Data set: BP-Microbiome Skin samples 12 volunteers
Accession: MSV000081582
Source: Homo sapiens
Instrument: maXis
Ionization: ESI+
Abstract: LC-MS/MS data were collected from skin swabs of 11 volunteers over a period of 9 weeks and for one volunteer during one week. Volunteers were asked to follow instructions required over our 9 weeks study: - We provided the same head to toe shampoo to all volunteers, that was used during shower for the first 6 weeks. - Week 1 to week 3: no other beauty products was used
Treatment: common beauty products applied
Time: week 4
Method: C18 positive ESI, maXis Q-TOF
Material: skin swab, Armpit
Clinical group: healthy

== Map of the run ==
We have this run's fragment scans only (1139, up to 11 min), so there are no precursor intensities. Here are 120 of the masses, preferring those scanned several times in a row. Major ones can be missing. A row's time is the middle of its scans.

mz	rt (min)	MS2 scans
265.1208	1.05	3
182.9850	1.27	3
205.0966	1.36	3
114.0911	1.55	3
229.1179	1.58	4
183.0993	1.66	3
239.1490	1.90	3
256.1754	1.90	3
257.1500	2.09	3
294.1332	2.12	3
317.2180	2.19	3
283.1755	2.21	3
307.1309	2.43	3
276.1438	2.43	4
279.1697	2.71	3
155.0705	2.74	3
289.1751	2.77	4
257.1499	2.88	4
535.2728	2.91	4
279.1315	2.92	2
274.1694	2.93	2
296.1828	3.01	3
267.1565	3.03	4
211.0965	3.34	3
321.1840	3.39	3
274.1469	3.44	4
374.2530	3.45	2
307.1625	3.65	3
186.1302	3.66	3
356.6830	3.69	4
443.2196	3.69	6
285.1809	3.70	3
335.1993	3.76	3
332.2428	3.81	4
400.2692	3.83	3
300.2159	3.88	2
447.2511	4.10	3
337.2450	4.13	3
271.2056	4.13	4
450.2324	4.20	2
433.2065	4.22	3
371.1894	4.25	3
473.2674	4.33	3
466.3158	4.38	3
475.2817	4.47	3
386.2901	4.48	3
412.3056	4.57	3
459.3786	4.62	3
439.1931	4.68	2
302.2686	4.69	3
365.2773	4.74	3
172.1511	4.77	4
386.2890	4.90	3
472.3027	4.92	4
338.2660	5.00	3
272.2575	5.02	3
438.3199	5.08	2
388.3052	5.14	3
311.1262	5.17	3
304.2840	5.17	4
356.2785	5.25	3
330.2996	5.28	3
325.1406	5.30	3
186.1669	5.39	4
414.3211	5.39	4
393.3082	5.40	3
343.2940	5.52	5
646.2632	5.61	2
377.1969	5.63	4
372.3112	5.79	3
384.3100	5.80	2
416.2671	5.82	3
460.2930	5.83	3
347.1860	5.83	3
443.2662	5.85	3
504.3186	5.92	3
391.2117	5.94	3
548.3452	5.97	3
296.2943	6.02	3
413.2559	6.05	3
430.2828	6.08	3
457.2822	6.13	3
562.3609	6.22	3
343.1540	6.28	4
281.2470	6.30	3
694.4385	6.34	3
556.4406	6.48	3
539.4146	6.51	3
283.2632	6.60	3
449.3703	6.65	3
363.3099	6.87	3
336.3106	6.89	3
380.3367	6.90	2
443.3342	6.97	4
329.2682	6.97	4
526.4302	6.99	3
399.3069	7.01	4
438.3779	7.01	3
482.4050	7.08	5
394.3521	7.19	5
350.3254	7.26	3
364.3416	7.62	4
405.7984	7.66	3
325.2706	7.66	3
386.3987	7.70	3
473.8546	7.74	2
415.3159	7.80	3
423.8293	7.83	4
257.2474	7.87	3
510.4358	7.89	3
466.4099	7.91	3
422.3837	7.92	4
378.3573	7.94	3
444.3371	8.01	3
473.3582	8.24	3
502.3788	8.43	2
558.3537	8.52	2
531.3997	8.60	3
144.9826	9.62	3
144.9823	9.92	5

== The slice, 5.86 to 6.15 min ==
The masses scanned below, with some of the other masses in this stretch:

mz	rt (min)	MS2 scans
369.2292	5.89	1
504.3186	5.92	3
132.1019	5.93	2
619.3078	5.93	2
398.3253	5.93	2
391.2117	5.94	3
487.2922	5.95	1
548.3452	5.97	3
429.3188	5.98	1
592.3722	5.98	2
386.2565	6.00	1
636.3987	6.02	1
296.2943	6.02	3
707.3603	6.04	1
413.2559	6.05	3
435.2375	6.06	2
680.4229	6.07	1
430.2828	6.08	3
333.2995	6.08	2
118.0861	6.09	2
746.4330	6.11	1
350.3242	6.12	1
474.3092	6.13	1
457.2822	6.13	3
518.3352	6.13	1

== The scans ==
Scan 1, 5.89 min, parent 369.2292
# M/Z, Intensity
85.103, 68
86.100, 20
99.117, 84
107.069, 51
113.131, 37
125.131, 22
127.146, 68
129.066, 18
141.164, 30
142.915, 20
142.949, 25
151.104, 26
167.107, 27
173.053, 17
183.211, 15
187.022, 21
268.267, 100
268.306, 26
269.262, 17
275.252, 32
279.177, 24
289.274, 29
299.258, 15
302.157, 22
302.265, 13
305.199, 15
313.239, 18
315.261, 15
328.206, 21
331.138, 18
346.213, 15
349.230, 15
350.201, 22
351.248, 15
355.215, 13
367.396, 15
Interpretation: Losses from the precursor: SO3 to 289.274. Low-mass fragments fit 141.164 C10H21+, 125.131 C9H17+, 113.131 C8H17+, 107.069 C4H11O3+, 99.117 C7H15+. No confident formula. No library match.

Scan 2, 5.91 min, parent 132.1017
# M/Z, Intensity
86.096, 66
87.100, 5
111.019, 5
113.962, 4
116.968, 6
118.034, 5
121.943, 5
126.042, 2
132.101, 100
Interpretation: Tentatively Leucine, CC(C)CC(N)C(=O)O or a related isomer (C6H13NO2, [M+H]+). (p = 0.57). Likely class: Carboxylic acids and derivatives. This scan alone may not settle the call.
Peaks: m/z 132.101 C6H14NO2+ precursor; m/z 86.096 C5H12N+ (CH2O2 lost)

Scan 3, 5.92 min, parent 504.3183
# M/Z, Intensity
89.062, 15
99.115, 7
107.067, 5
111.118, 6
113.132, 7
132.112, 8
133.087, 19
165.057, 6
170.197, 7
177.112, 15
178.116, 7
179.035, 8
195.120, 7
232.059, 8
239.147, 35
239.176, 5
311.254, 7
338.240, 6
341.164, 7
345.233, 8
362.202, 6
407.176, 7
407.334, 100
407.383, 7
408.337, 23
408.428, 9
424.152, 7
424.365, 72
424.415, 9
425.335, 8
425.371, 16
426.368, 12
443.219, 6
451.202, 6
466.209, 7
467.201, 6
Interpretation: Tentatively C12-alkyl-5-ethoxy-sulfate, CCCCCCCCCCCCOCCOCCOCCOCCOCCOS(=O)(=O)O or a related isomer (C22H46O9S, [M+NH4]+). (p = 0.56).
Peaks: m/z 407.334 C22H47O6+ (H3NO3S lost); m/z 195.120 C12H19S+; m/z 179.035 C9H7O4+; m/z 177.112 C8H17O4+; m/z 165.057 C6H13O3S+; m/z 133.087 C6H13O3+; m/z 113.132 C8H17+; m/z 111.118 C8H15+; m/z 99.115 C7H15+

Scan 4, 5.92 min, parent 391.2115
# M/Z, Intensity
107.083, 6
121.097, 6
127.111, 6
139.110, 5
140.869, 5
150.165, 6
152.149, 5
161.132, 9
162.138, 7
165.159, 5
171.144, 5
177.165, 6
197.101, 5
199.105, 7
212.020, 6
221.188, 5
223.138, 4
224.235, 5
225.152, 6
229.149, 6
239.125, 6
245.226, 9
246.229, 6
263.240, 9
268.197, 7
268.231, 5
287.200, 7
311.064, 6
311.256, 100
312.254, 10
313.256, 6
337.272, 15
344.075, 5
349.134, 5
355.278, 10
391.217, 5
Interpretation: Best ion formula, uncertain: C17H36NaO6S+. This scan alone may not settle the call. (p = 0.68).
Peaks: m/z 311.256 C17H36NaO3+ (SO3 lost); m/z 223.138 C10H23O3S+; m/z 197.101 C7H17O6+; m/z 177.165 C13H21+; m/z 161.132 C12H17+; m/z 139.110 C7H16NaO+; m/z 127.111 C8H15O+
Structure candidates for C17H36O6S [M+Na]+, most likely first: 2-(2-tridecoxyethoxy)ethyl hydrogen sulfate, CCCCCCCCCCCCCOCCOCCOS(=O)(=O)O 0.26; other 0.74

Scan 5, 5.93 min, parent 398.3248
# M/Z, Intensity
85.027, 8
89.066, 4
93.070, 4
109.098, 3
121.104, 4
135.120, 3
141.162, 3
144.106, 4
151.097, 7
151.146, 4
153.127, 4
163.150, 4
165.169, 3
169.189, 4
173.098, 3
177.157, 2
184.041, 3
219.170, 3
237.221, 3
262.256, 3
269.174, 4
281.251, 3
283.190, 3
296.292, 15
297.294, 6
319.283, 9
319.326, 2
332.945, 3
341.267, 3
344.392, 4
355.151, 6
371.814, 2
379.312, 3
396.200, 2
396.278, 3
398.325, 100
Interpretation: Best ion formula, uncertain: C23H44NO4+. This scan alone may not settle the call.

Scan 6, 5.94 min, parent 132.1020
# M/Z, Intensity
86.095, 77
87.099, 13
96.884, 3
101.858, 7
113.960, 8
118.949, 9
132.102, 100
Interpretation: Likely formula C6H13NO2 ([M+H]+, ion C6H14NO2+). (p = 0.98). Likely class: Carboxylic acids and derivatives.
Peaks: m/z 132.102 C6H14NO2+ precursor; m/z 86.095 C5H12N+ (CH2O2 lost)
Structure candidates for C6H13NO2 [M+H]+, most likely first: Leucine, CC(C)CC(N)C(=O)O 0.30; Isoleucine, CCC(C)C(N)C(=O)O 0.07; other 0.63

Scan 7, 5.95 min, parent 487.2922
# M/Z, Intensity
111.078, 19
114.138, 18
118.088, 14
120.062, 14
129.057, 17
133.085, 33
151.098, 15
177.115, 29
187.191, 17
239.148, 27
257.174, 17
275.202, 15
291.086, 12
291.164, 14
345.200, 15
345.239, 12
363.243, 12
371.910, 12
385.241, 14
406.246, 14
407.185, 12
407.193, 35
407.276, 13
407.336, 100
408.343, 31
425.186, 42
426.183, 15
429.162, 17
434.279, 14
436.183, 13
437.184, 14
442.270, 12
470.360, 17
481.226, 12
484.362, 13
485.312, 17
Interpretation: Best ion formula, uncertain: C22H47O9S+. This ion alone may not settle the call. Much of the strong signal is not assigned to this ion.

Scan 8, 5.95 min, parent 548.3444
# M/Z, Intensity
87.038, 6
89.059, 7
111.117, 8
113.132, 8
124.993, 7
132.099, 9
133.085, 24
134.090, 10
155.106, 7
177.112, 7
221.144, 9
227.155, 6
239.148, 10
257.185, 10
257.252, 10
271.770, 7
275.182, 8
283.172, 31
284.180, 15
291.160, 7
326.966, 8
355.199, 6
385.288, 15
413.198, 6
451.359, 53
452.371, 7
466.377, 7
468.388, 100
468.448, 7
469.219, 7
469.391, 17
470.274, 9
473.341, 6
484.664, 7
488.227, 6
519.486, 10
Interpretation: Best ion formula, uncertain: C24H54NO10S+. This scan alone may not settle the call.

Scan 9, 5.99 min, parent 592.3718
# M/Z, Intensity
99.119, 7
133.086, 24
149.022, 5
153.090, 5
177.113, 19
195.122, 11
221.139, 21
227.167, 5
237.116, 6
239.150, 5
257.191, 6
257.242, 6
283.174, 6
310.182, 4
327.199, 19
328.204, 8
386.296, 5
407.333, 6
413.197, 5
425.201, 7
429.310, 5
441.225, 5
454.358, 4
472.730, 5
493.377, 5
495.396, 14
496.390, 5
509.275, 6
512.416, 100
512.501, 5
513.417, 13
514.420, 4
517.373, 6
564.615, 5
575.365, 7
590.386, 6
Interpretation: Best ion formula, uncertain: C26H58NO11S+. This scan alone may not settle the call.

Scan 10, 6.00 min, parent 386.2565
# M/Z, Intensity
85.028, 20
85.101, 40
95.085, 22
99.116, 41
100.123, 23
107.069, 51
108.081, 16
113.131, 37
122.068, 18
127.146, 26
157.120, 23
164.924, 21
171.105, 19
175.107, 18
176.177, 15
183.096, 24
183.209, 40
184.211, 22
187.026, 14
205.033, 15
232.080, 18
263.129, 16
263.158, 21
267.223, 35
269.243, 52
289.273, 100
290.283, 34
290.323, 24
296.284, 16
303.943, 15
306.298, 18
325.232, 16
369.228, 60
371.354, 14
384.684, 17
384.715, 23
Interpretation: Best ion formula, uncertain: C17H40NO6S+. This ion alone may not settle the call.

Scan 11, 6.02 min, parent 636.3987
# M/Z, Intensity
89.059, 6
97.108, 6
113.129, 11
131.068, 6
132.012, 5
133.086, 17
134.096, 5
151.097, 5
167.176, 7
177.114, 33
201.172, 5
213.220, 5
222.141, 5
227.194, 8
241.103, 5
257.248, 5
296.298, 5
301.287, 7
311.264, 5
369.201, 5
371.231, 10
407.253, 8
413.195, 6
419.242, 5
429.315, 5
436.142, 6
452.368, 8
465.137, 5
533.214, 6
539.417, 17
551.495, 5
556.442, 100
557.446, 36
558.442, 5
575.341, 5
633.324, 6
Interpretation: Losses from the precursor: SO3 to 556.442. Low-mass fragments fit 134.096 C9H12N+, 89.059 C4H9O2+. No confident formula. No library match.

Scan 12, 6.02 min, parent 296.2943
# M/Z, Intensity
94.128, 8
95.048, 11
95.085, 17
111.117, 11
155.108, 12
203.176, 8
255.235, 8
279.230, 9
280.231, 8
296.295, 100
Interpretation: Best ion formula, uncertain: C19H38NO+. This scan alone may not settle the call.

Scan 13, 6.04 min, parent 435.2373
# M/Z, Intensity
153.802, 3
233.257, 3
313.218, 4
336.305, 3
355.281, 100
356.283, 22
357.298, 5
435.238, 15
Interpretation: Likely 2-[2-(2-tridecoxyethoxy)ethoxy]ethyl hydrogen sulfate, CCCCCCCCCCCCCOCCOCCOCCOS(=O)(=O)O or a close isomer (C19H40O7S, [M+Na]+). (p = 0.73).
Peaks: m/z 435.238 C19H40NaO7S+ precursor; m/z 355.281 C19H40NaO4+ (SO3 lost)

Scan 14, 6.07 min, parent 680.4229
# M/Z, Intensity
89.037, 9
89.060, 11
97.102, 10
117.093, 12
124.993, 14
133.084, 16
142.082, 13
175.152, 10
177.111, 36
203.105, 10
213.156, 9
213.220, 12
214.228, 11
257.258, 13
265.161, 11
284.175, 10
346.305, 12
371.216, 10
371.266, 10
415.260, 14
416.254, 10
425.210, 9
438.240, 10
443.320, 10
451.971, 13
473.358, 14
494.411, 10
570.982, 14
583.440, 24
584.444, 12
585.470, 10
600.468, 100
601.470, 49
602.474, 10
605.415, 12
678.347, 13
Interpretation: Losses from the precursor: SO3 to 600.468. Low-mass fragments fit 97.102 C7H13+, 89.060 C4H9O2+. No confident formula. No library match.

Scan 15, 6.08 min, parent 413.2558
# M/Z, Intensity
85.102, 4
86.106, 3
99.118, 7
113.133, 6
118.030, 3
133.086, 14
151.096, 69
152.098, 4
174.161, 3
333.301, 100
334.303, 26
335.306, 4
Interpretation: Elutes with scan 13, and together they fit one molecule, C19H40O7S, as [M+Na]+ there and [M+H]+ here. Tentatively 2-[2-(2-tridecoxyethoxy)ethoxy]ethyl hydrogen sulfate, CCCCCCCCCCCCCOCCOCCOCCOS(=O)(=O)O or a related isomer (C19H40O7S, [M+H]+). (p = 0.58). Likely class: Organic sulfuric acids and derivatives.
Peaks: m/z 333.301 C19H41O4+ (SO3 lost); m/z 151.096 C6H15O4+; m/z 133.086 C6H13O3+; m/z 113.133 C8H17+; m/z 99.118 C7H15+; m/z 85.102 C6H13+

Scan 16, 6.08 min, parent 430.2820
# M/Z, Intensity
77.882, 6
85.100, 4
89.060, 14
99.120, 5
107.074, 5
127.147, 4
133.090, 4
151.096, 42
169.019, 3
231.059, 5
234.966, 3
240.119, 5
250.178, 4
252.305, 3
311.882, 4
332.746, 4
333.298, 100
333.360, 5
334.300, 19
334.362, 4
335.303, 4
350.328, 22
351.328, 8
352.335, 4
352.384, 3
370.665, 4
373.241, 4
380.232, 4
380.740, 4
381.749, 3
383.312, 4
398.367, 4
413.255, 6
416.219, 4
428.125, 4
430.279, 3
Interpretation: Appears at about the same time as scan 13, and the two masses fit one molecule, C19H40O7S, as [M+Na]+ there and [M+NH4]+ here. Tentatively 2-[2-(2-tridecoxyethoxy)ethoxy]ethyl hydrogen sulfate, CCCCCCCCCCCCCOCCOCCOCCOS(=O)(=O)O or a related isomer (C19H40O7S, [M+NH4]+). (p = 0.62). Likely class: Organic sulfuric acids and derivatives.
Peaks: m/z 430.279 C19H44NO7S+ precursor; m/z 413.255 C19H41O7S+ (NH3 lost); m/z 333.298 C19H41O4+ (H3NO3S lost); m/z 151.096 C6H15O4+; m/z 127.147 C9H19+; m/z 89.060 C4H9O2+; m/z 85.100 C6H13+

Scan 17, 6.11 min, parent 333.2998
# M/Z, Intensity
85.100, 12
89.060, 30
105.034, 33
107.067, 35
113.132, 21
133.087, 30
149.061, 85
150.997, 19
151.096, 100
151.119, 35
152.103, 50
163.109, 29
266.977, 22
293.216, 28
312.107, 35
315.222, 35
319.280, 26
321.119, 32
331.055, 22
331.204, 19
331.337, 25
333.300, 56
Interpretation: Best ion formula, uncertain: C19H41O4+. Much of the strong signal is not assigned to this ion.

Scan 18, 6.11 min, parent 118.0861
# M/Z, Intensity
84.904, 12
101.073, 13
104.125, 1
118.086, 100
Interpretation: Best ion formula, uncertain: C5H12NO2+.

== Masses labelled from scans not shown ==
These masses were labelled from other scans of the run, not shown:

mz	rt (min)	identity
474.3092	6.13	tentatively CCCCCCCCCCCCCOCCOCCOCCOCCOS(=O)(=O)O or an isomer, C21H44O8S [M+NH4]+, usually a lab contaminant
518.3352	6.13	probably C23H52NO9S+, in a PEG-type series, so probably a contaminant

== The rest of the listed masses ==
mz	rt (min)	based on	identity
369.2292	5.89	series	probably a PEG-type polymer or detergent, in a series with steps of C2H4O
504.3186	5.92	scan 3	tentatively C12-alkyl-5-ethoxy-sulfate or an isomer, C22H46O9S [M+NH4]+, usually a lab contaminant
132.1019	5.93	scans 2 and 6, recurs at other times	tentatively Leucine or an isomer, C6H13NO2 [M+H]+ (perhaps background, or a peak's tail)
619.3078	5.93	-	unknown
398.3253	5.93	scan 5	tentatively C23H44NO4+
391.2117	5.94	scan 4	tentatively C17H36NaO6S+
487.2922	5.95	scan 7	tentatively C22H47O9S+ (the spectrum may be mixed)
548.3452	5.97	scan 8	tentatively C24H54NO10S+, in a PEG-type series, so probably a contaminant
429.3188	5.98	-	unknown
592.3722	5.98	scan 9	tentatively C26H58NO11S+, in a PEG-type series, so probably a contaminant
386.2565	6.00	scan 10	tentatively C17H40NO6S+, in a PEG-type series, so probably a contaminant
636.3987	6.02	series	probably a PEG-type polymer or detergent, in a series with steps of C2H4O
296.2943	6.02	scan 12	tentatively C19H38NO+
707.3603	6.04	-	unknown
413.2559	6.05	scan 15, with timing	probably [M+H]+ of the molecule that gives 435.2375 (C19H40O7S), usually a lab contaminant
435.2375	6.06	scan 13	likely 2-[2-(2-tridecoxyethoxy)ethoxy]ethyl hydrogen sulfate or an isomer, C19H40O7S [M+Na]+, usually a lab contaminant
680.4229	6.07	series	probably a PEG-type polymer or detergent, in a series with steps of C2H4O
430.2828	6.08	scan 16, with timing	probably [M+NH4]+ of the molecule that gives 435.2375 (C19H40O7S), usually a lab contaminant
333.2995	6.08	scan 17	tentatively C19H41O4+ (the spectrum may be mixed)
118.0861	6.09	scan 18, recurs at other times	tentatively C5H12NO2+ (perhaps background, or a peak's tail)
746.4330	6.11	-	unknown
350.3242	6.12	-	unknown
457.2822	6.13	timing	probably [M+H]+ of the molecule that gives 474.3092 (tentatively CCCCCCCCCCCCCOCCOCCOCCOCCOS(=O)(=O)O or an isomer), usually a lab contaminant

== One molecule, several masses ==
- At 6.06 min, 3 masses probably come from one molecule, likely 2-[2-(2-tridecoxyethoxy)ethoxy]ethyl hydrogen sulfate or an isomer (C19H40O7S), usually a lab contaminant: 435.2375 [M+Na]+, 413.2559 [M+H]+ and 430.2828 [M+NH4]+.
- At 6.13 min, 2 masses probably come from one molecule, tentatively CCCCCCCCCCCCCOCCOCCOCCOCCOS(=O)(=O)O or an isomer (C21H44O8S), usually a lab contaminant: 474.3092 [M+NH4]+ and 457.2822 [M+H]+.